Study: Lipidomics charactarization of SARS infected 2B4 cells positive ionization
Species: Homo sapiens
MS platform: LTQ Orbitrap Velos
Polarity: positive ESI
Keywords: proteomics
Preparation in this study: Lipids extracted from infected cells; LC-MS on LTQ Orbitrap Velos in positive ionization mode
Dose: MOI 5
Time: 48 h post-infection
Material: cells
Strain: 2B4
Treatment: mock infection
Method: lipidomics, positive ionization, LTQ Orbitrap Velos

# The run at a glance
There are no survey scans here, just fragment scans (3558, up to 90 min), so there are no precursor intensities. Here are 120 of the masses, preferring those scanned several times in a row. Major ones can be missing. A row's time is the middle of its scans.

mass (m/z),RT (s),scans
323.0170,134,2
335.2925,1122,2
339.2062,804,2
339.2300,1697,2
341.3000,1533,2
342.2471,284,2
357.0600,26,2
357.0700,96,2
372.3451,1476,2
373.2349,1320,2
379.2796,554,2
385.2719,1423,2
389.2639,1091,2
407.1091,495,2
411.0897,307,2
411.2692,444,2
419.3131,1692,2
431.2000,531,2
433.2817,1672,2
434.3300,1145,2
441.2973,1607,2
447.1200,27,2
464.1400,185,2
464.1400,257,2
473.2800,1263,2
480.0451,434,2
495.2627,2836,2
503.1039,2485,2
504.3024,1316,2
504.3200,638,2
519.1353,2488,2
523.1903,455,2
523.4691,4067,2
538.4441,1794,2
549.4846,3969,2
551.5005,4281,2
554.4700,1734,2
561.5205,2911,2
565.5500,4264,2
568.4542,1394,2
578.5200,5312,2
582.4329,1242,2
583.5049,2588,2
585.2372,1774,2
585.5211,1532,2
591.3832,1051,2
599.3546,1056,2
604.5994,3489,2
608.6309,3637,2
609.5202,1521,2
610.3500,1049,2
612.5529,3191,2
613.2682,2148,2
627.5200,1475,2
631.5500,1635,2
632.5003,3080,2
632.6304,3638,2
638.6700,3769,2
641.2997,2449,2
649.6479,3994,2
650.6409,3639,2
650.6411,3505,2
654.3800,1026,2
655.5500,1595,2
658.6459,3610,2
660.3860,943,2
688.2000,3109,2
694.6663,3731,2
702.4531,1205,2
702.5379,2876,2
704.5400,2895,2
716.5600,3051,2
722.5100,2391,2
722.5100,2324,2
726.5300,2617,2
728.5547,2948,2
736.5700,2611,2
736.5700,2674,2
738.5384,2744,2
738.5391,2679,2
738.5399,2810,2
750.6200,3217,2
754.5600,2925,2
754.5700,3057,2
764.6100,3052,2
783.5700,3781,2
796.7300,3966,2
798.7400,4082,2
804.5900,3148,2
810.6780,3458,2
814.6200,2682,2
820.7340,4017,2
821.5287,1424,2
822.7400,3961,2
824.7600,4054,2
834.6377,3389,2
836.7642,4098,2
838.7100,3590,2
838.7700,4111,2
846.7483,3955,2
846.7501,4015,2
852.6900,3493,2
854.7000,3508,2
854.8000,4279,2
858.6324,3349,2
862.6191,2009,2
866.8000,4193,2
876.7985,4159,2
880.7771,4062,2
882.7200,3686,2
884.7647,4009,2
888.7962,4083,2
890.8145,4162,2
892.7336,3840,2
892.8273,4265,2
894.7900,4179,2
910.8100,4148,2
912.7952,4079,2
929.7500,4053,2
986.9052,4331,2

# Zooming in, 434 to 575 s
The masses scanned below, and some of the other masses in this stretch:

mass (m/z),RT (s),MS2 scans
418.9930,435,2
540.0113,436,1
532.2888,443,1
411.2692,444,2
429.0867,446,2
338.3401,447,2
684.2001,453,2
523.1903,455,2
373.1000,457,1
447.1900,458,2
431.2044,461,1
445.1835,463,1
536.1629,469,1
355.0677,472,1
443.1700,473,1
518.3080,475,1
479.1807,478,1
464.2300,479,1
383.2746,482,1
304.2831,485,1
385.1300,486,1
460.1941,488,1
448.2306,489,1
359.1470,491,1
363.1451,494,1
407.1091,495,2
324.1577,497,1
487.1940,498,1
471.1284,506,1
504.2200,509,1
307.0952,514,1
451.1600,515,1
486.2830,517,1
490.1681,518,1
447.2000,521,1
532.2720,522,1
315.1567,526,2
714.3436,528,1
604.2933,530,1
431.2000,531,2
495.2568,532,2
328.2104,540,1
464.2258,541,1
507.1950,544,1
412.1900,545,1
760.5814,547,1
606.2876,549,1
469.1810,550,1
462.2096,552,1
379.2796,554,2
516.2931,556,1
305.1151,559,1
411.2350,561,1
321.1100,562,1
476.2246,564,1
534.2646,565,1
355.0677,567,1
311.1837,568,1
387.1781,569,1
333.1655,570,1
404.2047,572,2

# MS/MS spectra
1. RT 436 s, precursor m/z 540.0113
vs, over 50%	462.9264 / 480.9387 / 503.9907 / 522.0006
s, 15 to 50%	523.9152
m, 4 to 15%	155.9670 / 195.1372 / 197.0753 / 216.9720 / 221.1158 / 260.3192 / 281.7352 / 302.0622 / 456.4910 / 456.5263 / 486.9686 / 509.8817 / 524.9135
Mass differences fit H2O to 522.0006, 2 H2O to 503.9907, C3H9N to 480.9387.

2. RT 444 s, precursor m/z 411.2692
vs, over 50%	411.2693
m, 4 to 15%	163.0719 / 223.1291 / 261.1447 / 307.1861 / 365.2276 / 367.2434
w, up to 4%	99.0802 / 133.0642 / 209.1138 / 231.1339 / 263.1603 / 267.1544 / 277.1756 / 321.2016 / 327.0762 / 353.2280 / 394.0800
Mass differences fit C2H6O to 365.2276. Small ions: 99.0802 C6H11O+.

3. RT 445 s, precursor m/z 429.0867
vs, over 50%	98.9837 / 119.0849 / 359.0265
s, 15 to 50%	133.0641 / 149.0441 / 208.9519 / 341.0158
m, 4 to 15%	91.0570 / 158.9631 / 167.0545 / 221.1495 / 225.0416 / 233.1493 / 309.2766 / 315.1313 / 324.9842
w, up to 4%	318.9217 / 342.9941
Likely siloxane background ion.

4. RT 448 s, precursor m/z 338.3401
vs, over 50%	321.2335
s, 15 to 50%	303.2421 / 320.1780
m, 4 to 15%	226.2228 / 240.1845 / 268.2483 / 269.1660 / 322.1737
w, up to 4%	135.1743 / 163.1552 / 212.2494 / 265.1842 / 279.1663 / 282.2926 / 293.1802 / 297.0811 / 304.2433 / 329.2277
The ion is C22H44NO+. A better scan would help confirm this. Some main peaks are unassigned, so the spectrum may be mixed.

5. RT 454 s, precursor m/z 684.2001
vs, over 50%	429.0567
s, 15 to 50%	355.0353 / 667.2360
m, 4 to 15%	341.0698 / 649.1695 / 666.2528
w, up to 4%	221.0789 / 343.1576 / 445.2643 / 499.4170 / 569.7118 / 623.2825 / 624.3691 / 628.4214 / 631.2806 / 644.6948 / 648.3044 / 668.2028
Likely siloxane background ion. A better scan would help confirm this.

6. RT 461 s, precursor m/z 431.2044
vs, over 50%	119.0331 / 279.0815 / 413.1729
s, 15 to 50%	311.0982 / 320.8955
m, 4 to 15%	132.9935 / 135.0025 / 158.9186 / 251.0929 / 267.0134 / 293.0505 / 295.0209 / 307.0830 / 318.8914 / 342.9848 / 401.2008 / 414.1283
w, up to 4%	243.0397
The ion is C24H31O7+. A better scan would help confirm this. Some main peaks are unassigned, so the spectrum may be mixed.

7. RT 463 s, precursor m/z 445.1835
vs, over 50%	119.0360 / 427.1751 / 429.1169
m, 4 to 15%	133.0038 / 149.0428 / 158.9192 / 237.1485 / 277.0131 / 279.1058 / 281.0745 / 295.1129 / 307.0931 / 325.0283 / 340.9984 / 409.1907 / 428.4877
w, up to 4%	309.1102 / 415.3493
Best ion formula, uncertain: C24H29O8+. Some main peaks are unassigned, so the spectrum may be mixed.

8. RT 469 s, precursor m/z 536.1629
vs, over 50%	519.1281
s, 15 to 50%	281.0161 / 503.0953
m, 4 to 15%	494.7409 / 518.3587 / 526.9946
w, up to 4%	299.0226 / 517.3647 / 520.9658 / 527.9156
Likely siloxane background ion. A better scan would help confirm this.

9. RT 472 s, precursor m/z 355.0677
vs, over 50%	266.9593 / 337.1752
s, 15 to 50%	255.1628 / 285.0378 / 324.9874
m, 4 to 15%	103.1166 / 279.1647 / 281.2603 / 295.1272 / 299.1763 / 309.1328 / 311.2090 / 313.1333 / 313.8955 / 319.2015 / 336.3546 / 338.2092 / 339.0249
Likely siloxane background ion. A better scan would help confirm this.

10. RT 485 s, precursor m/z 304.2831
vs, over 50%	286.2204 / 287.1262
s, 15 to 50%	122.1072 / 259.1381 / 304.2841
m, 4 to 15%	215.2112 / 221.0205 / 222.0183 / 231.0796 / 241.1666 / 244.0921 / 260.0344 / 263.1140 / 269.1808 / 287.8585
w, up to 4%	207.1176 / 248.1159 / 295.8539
The ion is C17H38NO3+. A better scan would help confirm this. Some main peaks are unassigned, so the spectrum may be mixed.

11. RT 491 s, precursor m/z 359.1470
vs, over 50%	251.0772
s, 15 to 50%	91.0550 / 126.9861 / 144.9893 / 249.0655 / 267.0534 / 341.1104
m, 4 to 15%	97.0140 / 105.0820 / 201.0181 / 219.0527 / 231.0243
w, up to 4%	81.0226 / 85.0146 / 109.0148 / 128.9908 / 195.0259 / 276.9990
Best ion formula, uncertain: C20H23O6+. A better scan would help confirm this. Some main peaks are unassigned, so the spectrum may be mixed.

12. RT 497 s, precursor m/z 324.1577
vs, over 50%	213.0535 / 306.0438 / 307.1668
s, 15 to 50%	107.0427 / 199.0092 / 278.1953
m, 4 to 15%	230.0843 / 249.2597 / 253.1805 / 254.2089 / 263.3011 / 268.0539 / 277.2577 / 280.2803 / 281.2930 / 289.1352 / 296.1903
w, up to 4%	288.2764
Best ion formula, uncertain: C20H22NO3+. Some main peaks are unassigned, so the spectrum may be mixed.

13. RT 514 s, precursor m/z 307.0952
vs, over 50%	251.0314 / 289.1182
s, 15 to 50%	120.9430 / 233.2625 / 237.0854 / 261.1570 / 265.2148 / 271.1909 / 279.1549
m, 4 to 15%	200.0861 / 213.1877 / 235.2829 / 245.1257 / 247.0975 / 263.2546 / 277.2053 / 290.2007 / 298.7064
The ion is C19H15O4+. A better scan would help confirm this. Some main peaks are unassigned, so the spectrum may be mixed.

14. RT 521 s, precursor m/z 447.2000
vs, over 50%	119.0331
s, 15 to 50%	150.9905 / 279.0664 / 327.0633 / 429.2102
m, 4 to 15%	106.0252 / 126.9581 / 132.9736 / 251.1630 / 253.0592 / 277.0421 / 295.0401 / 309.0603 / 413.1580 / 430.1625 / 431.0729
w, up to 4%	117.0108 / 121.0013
Best ion formula, uncertain: C24H31O8+. A better scan would help confirm this. Some main peaks are unassigned, so the spectrum may be mixed.

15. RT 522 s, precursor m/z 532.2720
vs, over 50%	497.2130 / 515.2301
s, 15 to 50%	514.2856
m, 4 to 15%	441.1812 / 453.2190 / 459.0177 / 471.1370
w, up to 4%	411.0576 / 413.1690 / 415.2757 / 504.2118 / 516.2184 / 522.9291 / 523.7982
Best ion formula, uncertain: C25H42NO11+. Another ion of the same compound would help confirm this. Some main peaks are unassigned, so the spectrum may be mixed.

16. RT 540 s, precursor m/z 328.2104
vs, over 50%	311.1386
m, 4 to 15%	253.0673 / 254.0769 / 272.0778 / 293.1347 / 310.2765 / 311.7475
Best ion formula, uncertain: C17H30NO5+. A better scan would help confirm this. Some main peaks are unassigned, so the spectrum may be mixed.

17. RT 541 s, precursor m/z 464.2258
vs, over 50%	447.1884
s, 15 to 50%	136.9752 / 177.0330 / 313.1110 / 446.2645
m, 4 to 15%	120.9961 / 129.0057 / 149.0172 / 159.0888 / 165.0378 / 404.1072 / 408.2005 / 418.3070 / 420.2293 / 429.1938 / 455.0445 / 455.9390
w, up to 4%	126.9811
Best ion formula, uncertain: C24H34NO8+. A better scan would help confirm this.

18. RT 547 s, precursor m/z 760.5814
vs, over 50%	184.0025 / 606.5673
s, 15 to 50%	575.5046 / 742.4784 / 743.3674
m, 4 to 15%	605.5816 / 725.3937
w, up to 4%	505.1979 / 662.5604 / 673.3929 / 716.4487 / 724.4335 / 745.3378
Best ion formula, uncertain: C42H83NO8P+.

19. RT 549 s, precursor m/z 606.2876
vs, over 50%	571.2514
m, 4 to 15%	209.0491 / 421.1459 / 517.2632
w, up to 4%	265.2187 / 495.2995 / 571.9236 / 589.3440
Best ion formula, uncertain: C31H44NO11+.
Assigned peaks: 421.1459 C21H25O9+; 517.2632 C25H41O11+ (C6H3N lost); 571.2514 C31H39O10+ (H2O + NH3 lost)

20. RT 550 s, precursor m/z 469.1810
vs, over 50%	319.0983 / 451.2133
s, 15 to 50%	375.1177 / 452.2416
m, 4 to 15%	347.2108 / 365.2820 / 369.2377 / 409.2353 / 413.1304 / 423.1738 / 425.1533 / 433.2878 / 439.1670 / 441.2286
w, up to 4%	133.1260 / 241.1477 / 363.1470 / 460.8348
Best ion formula, uncertain: C24H30NaO8+. Some main peaks are unassigned, so the spectrum may be mixed.

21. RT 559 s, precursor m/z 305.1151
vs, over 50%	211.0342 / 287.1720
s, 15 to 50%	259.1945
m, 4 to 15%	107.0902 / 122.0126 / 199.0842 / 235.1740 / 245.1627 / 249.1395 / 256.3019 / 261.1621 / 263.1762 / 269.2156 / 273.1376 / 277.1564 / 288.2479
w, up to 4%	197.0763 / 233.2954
The ion is C20H17O3+. A better scan would help confirm this. Some main peaks are unassigned, so the spectrum may be mixed.

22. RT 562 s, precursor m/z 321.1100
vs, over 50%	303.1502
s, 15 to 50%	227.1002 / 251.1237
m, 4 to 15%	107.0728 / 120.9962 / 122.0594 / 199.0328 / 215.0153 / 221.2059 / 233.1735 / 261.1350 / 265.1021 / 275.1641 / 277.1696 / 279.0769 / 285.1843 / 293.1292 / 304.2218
The ion is C20H17O4+. A better scan would help confirm this. Some main peaks are unassigned, so the spectrum may be mixed.

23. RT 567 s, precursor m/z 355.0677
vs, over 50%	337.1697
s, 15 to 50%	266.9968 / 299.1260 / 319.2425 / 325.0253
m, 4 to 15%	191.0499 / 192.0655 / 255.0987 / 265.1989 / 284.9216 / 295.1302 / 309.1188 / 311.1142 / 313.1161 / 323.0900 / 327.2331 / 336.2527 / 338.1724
Likely siloxane background ion. A better scan would help confirm this.

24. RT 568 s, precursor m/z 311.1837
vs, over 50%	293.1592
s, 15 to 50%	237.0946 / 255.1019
Best ion formula, uncertain: C17H27O5+. Another ion of the same compound would help confirm this. Some main peaks are unassigned, so the spectrum may be mixed.

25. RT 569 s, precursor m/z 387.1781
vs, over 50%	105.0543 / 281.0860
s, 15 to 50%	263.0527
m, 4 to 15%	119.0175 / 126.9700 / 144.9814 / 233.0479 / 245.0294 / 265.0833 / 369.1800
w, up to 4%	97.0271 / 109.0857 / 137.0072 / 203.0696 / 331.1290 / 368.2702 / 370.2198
Best ion formula, uncertain: C22H27O6+. A better scan would help confirm this.

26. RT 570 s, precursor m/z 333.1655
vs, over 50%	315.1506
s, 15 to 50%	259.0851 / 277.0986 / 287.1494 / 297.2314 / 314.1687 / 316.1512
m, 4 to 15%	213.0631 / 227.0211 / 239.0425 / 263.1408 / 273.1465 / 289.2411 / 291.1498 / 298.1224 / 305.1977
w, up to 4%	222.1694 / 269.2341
Best ion formula, uncertain: C17H26NaO5+. Some main peaks are unassigned, so the spectrum may be mixed.

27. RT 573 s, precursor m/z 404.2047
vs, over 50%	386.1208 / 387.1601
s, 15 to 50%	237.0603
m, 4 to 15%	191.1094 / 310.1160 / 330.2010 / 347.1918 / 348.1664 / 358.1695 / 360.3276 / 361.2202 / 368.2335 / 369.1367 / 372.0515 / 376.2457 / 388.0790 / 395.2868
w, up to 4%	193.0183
Best ion formula, uncertain: C22H30NO6+. A better scan would help confirm this. Some main peaks are unassigned, so the spectrum may be mixed.

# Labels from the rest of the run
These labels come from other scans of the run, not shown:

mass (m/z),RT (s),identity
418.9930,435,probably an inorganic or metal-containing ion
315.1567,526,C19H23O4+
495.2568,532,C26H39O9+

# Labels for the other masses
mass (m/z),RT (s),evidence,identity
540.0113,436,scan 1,unlabelled
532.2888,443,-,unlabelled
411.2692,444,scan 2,unlabelled
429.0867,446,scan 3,probably a siloxane background ion
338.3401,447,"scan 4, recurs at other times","probably C22H44NO+ (the spectrum may be mixed) (perhaps background, or a peak's tail)"
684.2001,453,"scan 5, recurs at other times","probably a siloxane background ion (perhaps background, or a peak's tail)"
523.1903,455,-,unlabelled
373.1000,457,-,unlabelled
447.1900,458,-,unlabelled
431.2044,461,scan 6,probably C24H31O7+ (the spectrum may be mixed)
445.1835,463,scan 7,tentatively C24H29O8+ (the spectrum may be mixed)
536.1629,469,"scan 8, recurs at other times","probably a siloxane background ion (perhaps background, or a peak's tail)"
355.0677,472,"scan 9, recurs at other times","probably a siloxane background ion (perhaps background, or a peak's tail)"
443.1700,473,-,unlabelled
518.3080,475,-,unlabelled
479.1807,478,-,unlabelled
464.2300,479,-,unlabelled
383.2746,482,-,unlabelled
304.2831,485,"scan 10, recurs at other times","probably C17H38NO3+ (the spectrum may be mixed) (perhaps background, or a peak's tail)"
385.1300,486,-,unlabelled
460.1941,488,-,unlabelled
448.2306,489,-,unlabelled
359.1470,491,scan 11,tentatively C20H23O6+ (the spectrum may be mixed)
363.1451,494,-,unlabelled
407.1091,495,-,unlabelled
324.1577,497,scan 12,tentatively C20H22NO3+ (the spectrum may be mixed)
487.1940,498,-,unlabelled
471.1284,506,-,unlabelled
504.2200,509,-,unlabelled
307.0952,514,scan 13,probably C19H15O4+ (the spectrum may be mixed)
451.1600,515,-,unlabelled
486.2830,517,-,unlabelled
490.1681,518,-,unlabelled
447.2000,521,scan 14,tentatively C24H31O8+ (the spectrum may be mixed)
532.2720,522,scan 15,tentatively C25H42NO11+ (the spectrum may be mixed)
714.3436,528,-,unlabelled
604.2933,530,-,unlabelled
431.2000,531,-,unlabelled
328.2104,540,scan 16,tentatively C17H30NO5+ (the spectrum may be mixed)
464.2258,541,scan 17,tentatively C24H34NO8+
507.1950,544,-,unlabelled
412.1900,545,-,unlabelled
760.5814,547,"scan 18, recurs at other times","tentatively C42H83NO8P+ (perhaps background, or a peak's tail)"
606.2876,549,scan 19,tentatively C31H44NO11+
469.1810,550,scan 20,tentatively C24H30NaO8+ (the spectrum may be mixed)
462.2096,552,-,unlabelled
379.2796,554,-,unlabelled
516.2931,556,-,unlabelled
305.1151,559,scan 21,probably C20H17O3+ (the spectrum may be mixed)
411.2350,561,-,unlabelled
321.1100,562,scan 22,probably C20H17O4+ (the spectrum may be mixed)
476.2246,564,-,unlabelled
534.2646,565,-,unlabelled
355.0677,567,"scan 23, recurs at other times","probably a siloxane background ion (perhaps background, or a peak's tail)"
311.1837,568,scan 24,tentatively C17H27O5+ (the spectrum may be mixed)
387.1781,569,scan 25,tentatively C22H27O6+
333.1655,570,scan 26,tentatively C17H26NaO5+ (the spectrum may be mixed)
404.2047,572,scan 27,tentatively C22H30NO6+ (the spectrum may be mixed)